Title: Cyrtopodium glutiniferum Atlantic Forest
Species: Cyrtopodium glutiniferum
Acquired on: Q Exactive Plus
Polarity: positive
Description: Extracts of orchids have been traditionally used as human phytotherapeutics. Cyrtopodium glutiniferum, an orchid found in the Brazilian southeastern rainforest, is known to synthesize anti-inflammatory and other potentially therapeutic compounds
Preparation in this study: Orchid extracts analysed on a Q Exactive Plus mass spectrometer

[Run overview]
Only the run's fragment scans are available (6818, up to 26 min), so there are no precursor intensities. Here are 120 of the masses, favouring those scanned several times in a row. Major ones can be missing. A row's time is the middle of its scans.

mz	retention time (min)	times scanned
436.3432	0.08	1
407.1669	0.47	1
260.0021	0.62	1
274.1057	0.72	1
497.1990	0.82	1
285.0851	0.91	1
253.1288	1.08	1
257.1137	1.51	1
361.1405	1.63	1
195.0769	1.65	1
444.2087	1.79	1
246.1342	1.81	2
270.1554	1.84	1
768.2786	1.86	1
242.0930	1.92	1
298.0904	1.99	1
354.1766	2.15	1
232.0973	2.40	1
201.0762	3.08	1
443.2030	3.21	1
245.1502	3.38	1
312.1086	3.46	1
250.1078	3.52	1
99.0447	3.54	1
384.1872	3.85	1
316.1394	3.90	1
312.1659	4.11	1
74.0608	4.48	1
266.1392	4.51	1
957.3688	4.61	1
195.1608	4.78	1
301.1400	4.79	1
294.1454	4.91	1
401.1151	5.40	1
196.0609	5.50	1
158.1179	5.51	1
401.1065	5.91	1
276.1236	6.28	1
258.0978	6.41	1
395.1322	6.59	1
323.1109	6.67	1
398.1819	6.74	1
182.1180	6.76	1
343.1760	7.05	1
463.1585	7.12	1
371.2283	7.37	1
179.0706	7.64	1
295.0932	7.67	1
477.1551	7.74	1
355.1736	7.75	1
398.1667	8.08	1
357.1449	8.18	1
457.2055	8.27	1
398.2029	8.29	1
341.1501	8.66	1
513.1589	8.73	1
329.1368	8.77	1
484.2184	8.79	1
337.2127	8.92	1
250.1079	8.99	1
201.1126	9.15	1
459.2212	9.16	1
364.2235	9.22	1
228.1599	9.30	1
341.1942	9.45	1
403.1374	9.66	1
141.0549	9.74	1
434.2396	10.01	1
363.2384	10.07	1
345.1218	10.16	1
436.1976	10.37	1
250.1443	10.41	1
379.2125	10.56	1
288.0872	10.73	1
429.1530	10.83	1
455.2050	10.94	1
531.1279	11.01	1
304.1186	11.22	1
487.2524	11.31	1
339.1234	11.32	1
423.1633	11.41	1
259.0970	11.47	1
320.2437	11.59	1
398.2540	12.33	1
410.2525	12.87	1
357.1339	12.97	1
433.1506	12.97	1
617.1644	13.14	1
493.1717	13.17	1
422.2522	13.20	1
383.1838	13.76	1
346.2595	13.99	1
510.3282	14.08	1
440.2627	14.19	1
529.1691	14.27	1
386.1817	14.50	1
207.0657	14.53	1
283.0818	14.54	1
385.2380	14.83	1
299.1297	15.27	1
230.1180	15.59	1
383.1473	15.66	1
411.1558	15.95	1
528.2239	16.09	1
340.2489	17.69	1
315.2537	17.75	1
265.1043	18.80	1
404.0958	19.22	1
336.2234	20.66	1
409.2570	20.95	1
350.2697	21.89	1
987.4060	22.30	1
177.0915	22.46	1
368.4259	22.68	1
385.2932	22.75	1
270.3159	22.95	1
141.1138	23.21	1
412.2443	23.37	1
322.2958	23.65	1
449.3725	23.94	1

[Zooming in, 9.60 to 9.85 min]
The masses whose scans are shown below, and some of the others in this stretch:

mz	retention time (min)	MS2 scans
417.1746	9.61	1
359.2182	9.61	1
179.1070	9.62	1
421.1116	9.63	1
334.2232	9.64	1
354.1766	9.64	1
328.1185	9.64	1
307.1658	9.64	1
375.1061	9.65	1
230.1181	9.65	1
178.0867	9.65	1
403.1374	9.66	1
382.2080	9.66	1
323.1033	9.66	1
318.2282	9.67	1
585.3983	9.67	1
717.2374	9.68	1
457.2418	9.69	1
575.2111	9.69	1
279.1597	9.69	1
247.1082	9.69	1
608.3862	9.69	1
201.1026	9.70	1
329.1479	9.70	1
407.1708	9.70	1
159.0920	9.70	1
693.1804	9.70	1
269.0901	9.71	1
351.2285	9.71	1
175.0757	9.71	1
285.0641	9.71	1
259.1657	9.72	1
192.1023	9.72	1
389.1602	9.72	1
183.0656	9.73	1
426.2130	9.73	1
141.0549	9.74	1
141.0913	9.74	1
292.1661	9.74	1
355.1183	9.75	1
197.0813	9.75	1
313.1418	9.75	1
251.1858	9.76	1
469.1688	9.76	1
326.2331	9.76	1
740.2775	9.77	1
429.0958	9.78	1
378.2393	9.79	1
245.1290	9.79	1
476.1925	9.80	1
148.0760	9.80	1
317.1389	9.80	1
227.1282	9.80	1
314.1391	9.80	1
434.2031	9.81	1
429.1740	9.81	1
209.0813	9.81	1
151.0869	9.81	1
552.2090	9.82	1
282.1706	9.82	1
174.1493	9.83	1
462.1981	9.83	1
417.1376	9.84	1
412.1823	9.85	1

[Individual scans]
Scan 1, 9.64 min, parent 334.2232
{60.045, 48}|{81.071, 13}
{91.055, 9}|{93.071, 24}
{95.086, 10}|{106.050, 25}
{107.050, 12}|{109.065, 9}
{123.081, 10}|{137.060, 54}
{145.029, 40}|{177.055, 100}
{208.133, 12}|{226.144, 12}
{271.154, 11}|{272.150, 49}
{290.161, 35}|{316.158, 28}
Ion formula probably C16H32NO6+. This spectrum alone may not be enough to confirm it. Confidence 0.71.

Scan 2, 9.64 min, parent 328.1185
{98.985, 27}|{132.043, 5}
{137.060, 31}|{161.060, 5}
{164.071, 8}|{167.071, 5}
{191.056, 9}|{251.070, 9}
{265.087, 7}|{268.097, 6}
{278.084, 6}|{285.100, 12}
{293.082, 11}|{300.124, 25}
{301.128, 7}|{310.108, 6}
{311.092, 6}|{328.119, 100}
Precursor loses NH3 to 311.092, H2O to 310.108, CO to 300.124, H2O + NH3 to 293.082. Assigned product ions: 300.124 C17H18NO4+, 293.082 C18H13O4+, 164.071 C9H10NO2+, 137.060 C8H9O2+. Ion formula probably C18H18NO5+. Confidence 0.82.

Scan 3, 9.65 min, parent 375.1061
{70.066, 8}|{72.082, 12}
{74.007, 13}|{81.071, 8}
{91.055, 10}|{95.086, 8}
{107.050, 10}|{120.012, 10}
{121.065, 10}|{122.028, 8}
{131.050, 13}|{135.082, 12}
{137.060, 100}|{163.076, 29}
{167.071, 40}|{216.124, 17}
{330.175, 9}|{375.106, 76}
Likely formula C14H24O9 ([M+K]+, ion C14H24KO9+). Another ion of the same compound would help confirm this. Confidence 0.90.

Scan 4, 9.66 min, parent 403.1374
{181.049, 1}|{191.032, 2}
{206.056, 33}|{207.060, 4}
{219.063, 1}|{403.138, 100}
[M+Na]+ of C19H24O8; a weak lead is COc1cc(C(O)C(CO)Oc2c(OC)cc(CO)cc2OC)ccc1O or something close to it. Confidence 0.52.
Chance of each structure for C19H24O8 [M+Na]+:
COc1cc(C(O)C(CO)Oc2c(OC)cc(CO)cc2OC)ccc1O (0.35)
other (0.65)

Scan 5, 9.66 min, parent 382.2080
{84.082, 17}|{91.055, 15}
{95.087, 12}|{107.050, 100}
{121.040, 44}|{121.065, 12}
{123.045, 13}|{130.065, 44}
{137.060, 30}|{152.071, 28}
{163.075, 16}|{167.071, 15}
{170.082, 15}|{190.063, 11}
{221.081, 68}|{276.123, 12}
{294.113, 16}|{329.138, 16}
Fragments with one fitting formula: 170.082 C8H12NO3+, 130.065 C9H8N+, 107.050 C7H7O+, 91.055 C7H7+, 84.082 C5H10N+. No formula scored well. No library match.

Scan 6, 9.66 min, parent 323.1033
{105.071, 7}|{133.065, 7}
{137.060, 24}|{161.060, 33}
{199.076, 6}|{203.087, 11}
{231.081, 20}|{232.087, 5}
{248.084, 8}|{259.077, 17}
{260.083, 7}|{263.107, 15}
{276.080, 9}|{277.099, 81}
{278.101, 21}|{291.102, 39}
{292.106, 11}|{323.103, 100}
Precursor loses CH2O2 to 277.099. Likely formula C18H14N2O4 ([M+H]+, ion C18H15N2O4+). This scan alone may not settle the call. Confidence 0.76.

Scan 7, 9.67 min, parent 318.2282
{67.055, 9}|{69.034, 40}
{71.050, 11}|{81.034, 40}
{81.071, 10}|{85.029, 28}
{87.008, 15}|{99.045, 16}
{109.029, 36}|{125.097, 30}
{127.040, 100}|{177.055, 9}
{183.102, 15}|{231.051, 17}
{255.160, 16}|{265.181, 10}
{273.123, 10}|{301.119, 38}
Assigned product ions: 127.040 C6H7O3+, 69.034 C4H5O+. Ion formula probably C16H32NO5+. Confidence 0.77.

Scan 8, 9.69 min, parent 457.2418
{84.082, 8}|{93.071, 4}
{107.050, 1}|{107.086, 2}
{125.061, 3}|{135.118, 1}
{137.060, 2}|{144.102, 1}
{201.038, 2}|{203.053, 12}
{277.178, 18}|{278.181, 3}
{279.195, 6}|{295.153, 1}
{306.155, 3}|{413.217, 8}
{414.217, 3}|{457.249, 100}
Precursor loses C6H12O6 to 277.178. Fragments with one fitting formula: 144.102 C7H14NO2+, 125.061 C7H9O2+, 107.086 C8H11+, 93.071 C7H9+, 84.082 C5H10N+. No formula scored well. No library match.

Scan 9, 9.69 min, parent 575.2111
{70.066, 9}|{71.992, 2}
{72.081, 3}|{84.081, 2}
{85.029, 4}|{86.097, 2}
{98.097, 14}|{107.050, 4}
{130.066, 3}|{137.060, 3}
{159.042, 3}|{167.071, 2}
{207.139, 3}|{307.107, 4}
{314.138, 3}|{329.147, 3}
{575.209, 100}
Fragments with one fitting formula: 107.050 C7H7O+, 98.097 C6H12N+, 85.029 C4H5O2+, 72.081 C4H10N+, 70.066 C4H8N+. No formula scored well. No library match.

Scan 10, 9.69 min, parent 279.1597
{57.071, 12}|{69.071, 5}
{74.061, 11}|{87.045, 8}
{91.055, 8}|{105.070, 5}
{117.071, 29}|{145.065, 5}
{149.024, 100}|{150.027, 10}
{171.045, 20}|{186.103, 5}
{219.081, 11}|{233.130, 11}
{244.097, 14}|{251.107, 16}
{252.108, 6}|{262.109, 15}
Fragments: 149.024 C8H5O3+, 117.071 C9H9+, 57.071 C4H9+. Likely formula C16H22O4 ([M+H]+, ion C16H23O4+). Confidence 0.79. Class: Benzene and substituted derivatives.

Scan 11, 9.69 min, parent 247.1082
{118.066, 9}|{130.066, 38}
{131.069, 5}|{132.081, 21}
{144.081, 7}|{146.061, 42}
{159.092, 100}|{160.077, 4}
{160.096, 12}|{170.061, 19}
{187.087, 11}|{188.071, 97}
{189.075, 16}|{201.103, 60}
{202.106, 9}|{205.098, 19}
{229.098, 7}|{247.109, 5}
Fragment formulas: 201.103 C12H13N2O+, 188.071 C11H10NO2+, 159.092 C10H11N2+, 146.061 C9H8NO+. C13H14N2O3, seen as [M+H]+. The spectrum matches N-Acetyltryptophan, CC(O)=NC(Cc1c[nH]c2ccccc12)C(=O)O (MSI level 2).

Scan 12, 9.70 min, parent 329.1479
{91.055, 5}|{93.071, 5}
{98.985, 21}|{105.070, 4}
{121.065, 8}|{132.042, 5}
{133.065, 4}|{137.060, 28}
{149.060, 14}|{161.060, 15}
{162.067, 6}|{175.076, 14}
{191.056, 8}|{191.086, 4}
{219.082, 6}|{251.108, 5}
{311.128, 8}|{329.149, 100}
Fragments with one fitting formula: 121.065 C8H9O+, 105.070 C8H9+, 93.071 C7H9+, 91.055 C7H7+. No formula scored well. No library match.

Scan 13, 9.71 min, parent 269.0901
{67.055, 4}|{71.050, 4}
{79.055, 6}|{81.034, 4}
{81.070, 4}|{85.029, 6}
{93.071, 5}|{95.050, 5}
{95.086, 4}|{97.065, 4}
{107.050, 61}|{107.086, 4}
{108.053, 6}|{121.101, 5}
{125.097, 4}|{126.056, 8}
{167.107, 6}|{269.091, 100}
Comes out with scan 11, and together they fit one molecule, C13H14N2O3, as [M+H]+ there and [M+Na]+ here. The ion is then C13H14N2NaO3+.

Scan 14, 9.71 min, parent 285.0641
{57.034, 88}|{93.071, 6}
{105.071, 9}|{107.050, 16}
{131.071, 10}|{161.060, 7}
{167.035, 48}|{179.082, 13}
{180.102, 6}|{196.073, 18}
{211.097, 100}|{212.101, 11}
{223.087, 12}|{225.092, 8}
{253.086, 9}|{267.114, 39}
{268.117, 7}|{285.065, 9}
Comes out with scan 11, and the two masses fit one molecule, C13H14N2O3, as [M+H]+ there and [M+K]+ here. The ion is then C13H14KN2O3+.

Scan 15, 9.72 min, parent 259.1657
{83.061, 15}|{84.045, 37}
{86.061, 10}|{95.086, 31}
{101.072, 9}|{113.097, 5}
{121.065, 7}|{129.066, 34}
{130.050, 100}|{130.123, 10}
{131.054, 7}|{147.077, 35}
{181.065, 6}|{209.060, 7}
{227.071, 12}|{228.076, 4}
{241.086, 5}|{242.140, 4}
Fragment formulas: 130.050 C5H8NO3+, 84.045 C4H6NO+. [M+H]+ of C12H22N2O4; a weak lead is 4-methylhexanoylglutamine, CCC(C)CCC(=O)NC(CCC(N)=O)C(=O)O or something close to it. Confidence 0.52.

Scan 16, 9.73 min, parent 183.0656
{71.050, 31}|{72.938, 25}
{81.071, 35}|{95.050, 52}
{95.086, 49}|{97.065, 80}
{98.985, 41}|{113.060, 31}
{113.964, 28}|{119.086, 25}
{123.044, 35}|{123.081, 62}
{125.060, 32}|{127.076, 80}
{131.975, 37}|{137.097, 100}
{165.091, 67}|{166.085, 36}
Precursor loses C2H4O2 to 123.044, C3H2O3 to 97.065. Fragment formulas: 127.076 C7H11O2+, 97.065 C6H9O+. Likely formula C9H10O4 ([M+H]+, ion C9H11O4+). Confidence 0.78.

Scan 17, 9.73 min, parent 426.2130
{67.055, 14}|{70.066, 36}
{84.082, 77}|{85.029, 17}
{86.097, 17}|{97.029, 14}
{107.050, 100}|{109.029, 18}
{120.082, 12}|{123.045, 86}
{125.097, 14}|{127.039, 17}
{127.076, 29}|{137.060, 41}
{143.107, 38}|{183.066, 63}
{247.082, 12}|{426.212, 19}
Assigned product ions: 183.066 C9H11O4+, 123.045 C7H7O2+, 107.050 C7H7O+, 84.082 C5H10N+. Ion formula probably C21H32NO8+. Confidence 0.51.

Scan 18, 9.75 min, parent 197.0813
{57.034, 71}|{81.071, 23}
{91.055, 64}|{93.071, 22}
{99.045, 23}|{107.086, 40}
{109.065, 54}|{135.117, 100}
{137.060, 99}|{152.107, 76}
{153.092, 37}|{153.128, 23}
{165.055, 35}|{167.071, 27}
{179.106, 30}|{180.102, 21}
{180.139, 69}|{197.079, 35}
Precursor loses CH2O to 167.071, CH4O to 165.055, CO2 to 153.092, C2H4O2 to 137.060. Peaks explained: 137.060 C8H9O2+, 91.055 C7H7+, 57.034 C3H5O+. The ion is C10H13O4+. Confidence 1.00.

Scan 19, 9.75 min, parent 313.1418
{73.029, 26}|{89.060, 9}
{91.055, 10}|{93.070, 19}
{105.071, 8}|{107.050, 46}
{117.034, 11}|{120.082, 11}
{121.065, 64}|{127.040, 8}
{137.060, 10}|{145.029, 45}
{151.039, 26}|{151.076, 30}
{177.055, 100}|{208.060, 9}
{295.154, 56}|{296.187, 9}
Fragments with one fitting formula: 151.039 C8H7O3+, 121.065 C8H9O+, 107.050 C7H7O+, 93.070 C7H9+, 73.029 C3H5O2+. No formula scored well. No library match.

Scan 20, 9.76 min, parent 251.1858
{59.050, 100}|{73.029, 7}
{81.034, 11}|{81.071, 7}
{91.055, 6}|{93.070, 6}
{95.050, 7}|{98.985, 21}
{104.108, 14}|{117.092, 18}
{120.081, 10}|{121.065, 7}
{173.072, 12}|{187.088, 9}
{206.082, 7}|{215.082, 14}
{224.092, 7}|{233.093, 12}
Assigned ions: 121.065 C8H9O+, 117.092 C6H13O2+, 95.050 C6H7O+, 81.071 C6H9+, 81.034 C5H5O+, 59.050 C3H7O+. [M+H]+ of C12H26O5; best candidate, uncertain: Tetrapropylene glycol, CC(O)COC(C)COC(C)COC(C)CO. Confidence 0.68.
Chance of each structure for C12H26O5 [M+H]+:
Tetrapropylene glycol, CC(O)COC(C)COC(C)COC(C)CO (0.68)
CC(O)COC(C)COCC(C)OCC(C)O (0.04)
other (0.28)

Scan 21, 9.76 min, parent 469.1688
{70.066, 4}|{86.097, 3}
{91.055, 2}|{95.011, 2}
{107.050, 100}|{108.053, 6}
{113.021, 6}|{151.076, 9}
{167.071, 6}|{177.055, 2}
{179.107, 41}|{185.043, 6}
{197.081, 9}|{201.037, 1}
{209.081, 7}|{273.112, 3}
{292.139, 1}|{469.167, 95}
Fragments with one fitting formula: 107.050 C7H7O+. No formula scored well. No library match.

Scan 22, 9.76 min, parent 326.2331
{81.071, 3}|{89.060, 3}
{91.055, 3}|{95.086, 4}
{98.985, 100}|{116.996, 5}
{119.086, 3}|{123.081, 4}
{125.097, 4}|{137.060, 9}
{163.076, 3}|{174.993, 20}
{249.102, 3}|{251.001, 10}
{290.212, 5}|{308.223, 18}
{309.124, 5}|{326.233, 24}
Precursor loses H2O to 308.223. Likely formula C18H31NO4 ([M+H]+, ion C18H32NO4+). Much of the strong signal is not assigned to this ion.

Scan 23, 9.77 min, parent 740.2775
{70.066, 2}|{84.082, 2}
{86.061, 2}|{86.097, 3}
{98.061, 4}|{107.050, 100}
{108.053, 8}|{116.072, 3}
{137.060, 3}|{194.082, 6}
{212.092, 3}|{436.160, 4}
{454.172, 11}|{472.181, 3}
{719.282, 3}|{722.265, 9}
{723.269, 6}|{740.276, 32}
Fragments: 454.172 C21H28NO10+, 194.082 C10H12NO3+, 107.050 C7H7O+. Ion formula probably C34H46NO17+. Confidence 0.65.

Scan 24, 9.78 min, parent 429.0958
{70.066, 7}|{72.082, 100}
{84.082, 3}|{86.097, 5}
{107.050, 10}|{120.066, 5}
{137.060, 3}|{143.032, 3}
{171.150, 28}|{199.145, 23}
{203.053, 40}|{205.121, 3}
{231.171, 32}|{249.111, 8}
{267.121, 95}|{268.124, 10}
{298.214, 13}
Fragments with one fitting formula: 171.150 C9H19N2O+, 107.050 C7H7O+, 70.066 C4H8N+. No formula scored well. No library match.

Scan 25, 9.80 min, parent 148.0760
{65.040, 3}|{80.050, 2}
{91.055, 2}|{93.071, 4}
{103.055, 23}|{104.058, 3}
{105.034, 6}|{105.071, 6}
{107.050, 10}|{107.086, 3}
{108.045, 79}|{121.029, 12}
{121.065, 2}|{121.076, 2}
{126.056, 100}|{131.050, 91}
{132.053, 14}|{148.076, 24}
Precursor loses NH3 to 131.050, CH3NO to 103.055. Peaks explained: 131.050 C9H7O+, 108.045 C6H6NO+, 103.055 C8H7+. The ion is C9H10NO+. Confidence 0.97.
Chance of each structure for C9H11NO2 [M+H-H2O]+:
2-ethoxybenzamide, CCOc1ccccc1C(N)=O (0.21)
other (0.79)

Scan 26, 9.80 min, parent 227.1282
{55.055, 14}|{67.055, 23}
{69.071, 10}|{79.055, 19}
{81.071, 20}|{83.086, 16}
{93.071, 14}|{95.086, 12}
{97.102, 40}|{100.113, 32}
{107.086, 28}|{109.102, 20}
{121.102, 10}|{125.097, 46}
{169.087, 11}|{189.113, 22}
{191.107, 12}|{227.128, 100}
Precursor loses 2 H2O to 191.107, C5H8O4 to 95.086, C6H10O4 to 81.071. Fragments: 125.097 C8H13O+, 97.102 C7H13+. Likely formula C12H18O4 ([M+H]+, ion C12H19O4+). Confidence 0.81.

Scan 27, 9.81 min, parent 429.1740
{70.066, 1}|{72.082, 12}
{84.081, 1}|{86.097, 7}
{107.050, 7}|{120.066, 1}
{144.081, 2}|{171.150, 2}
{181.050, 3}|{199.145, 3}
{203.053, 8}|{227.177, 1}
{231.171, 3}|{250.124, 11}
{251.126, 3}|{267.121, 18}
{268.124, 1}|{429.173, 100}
Precursor loses C6H10O5 to 267.121. Fragments with one fitting formula: 171.150 C9H19N2O+, 107.050 C7H7O+, 86.097 C5H12N+, 84.081 C5H10N+, 70.066 C4H8N+. No formula scored well. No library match.

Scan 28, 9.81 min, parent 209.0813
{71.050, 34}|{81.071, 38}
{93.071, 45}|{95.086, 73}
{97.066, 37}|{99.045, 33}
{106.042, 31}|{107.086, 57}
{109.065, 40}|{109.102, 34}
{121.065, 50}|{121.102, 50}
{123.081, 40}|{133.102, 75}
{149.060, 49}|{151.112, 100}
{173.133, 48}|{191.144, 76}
Precursor loses C2H4O2 to 149.060, C3H2O3 to 123.081. Peaks explained: 149.060 C9H9O2+, 121.102 C9H13+, 121.065 C8H9O+, 107.086 C8H11+, 95.086 C7H11+, 93.071 C7H9+. The ion is C11H13O4+. Confidence 1.00.

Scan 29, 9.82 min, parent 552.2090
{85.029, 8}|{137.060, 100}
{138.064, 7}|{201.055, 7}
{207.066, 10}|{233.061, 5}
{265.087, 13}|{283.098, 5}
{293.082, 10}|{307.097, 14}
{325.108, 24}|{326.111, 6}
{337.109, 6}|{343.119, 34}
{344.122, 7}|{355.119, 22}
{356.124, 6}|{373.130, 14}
Assigned product ions: 355.119 C20H19O6+, 343.119 C19H19O6+, 325.108 C19H17O5+, 137.060 C8H9O2+. [M+NH4]+ of C26H30O12; a weak lead is Aegineoside, COc1cc(C2Oc3c(OC)cc(C=CC(=O)O)cc3C2CO)ccc1OC1OC(CO)C(O)C(O)C1O or something close to it. Confidence 0.51.

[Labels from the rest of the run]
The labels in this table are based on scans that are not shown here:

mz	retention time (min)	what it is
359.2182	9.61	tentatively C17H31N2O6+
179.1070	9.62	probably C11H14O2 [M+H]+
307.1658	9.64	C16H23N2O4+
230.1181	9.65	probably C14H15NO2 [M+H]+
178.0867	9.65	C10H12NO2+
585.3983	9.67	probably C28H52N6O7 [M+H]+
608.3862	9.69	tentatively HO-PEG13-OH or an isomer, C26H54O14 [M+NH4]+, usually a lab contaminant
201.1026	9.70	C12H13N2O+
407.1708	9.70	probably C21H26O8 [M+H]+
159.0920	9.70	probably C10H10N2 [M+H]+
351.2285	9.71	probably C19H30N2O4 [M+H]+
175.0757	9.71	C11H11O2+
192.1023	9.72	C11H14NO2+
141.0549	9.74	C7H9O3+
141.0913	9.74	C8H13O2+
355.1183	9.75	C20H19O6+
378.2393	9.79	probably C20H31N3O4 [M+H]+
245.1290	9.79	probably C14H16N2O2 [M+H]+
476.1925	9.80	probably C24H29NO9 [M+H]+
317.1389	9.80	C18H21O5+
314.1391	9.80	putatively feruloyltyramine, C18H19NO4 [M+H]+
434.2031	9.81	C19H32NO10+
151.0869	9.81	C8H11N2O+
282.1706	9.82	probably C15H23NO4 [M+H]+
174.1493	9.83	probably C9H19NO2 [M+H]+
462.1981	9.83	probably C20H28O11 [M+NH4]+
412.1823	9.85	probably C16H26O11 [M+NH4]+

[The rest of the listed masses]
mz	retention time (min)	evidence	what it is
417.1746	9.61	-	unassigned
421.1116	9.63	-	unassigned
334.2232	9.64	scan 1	tentatively C16H32NO6+
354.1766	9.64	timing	probably [M+NH4]+ of the molecule that gives 375.1061 (C14H24O9)
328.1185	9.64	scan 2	tentatively C18H18NO5+
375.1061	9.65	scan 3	probably C14H24O9 [M+K]+
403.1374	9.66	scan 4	tentatively COc1cc(C(O)C(CO)Oc2c(OC)cc(CO)cc2OC)ccc1O or an isomer, C19H24O8 [M+Na]+
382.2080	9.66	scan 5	unassigned
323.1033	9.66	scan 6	probably C18H14N2O4 [M+H]+
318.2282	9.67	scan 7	tentatively C16H32NO5+
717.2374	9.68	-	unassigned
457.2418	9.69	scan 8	unassigned
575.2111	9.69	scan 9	unassigned
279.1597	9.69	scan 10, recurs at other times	probably C16H22O4 [M+H]+ (perhaps background, or a peak's tail)
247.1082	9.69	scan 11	putatively N-Acetyltryptophan, C13H14N2O3 [M+H]+
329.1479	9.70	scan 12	unassigned
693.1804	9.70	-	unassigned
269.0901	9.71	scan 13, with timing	probably [M+Na]+ of the molecule that gives 247.1082 (putatively N-Acetyltryptophan)
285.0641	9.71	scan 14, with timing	probably [M+K]+ of the molecule that gives 247.1082 (putatively N-Acetyltryptophan)
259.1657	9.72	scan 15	tentatively 4-methylhexanoylglutamine or an isomer, C12H22N2O4 [M+H]+
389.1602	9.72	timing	probably [M+H-H2O]+ of the molecule that gives 407.1708 (C21H26O8)
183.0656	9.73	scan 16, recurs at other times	probably C9H10O4 [M+H]+ (perhaps background, or a peak's tail)
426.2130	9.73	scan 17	tentatively C21H32NO8+
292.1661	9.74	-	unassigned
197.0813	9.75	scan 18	C10H13O4+
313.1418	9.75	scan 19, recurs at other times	unassigned (perhaps background, or a peak's tail)
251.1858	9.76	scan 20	tentatively Tetrapropylene glycol, C12H26O5 [M+H]+, usually a lab contaminant
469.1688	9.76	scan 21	unassigned
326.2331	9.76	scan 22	probably C18H31NO4 [M+H]+ (the spectrum may be mixed)
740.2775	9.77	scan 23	tentatively C34H46NO17+
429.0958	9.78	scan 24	unassigned
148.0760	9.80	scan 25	C9H10NO+
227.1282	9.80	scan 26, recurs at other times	probably C12H18O4 [M+H]+ (perhaps background, or a peak's tail)
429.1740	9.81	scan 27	unassigned
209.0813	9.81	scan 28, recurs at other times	C11H13O4+ (perhaps background, or a peak's tail)
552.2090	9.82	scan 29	tentatively Aegineoside or an isomer, C26H30O12 [M+NH4]+
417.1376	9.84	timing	probably [M+Na]+ of the molecule that gives 412.1823 (C16H26O11)

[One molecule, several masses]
- At 9.65 min, 2 masses probably come from one molecule, C14H24O9: 375.1061 [M+K]+ and 354.1766 [M+NH4]+.
- At 9.69 min, 3 masses probably come from one molecule, putatively N-Acetyltryptophan (C13H14N2O3): 247.1082 [M+H]+, 269.0901 [M+Na]+ and 285.0641 [M+K]+.
- At 9.70 min, 2 masses probably come from one molecule, C21H26O8: 407.1708 [M+H]+ and 389.1602 [M+H-H2O]+.
- At 9.85 min, 2 masses probably come from one molecule, C16H26O11: 412.1823 [M+NH4]+ and 417.1376 [M+Na]+.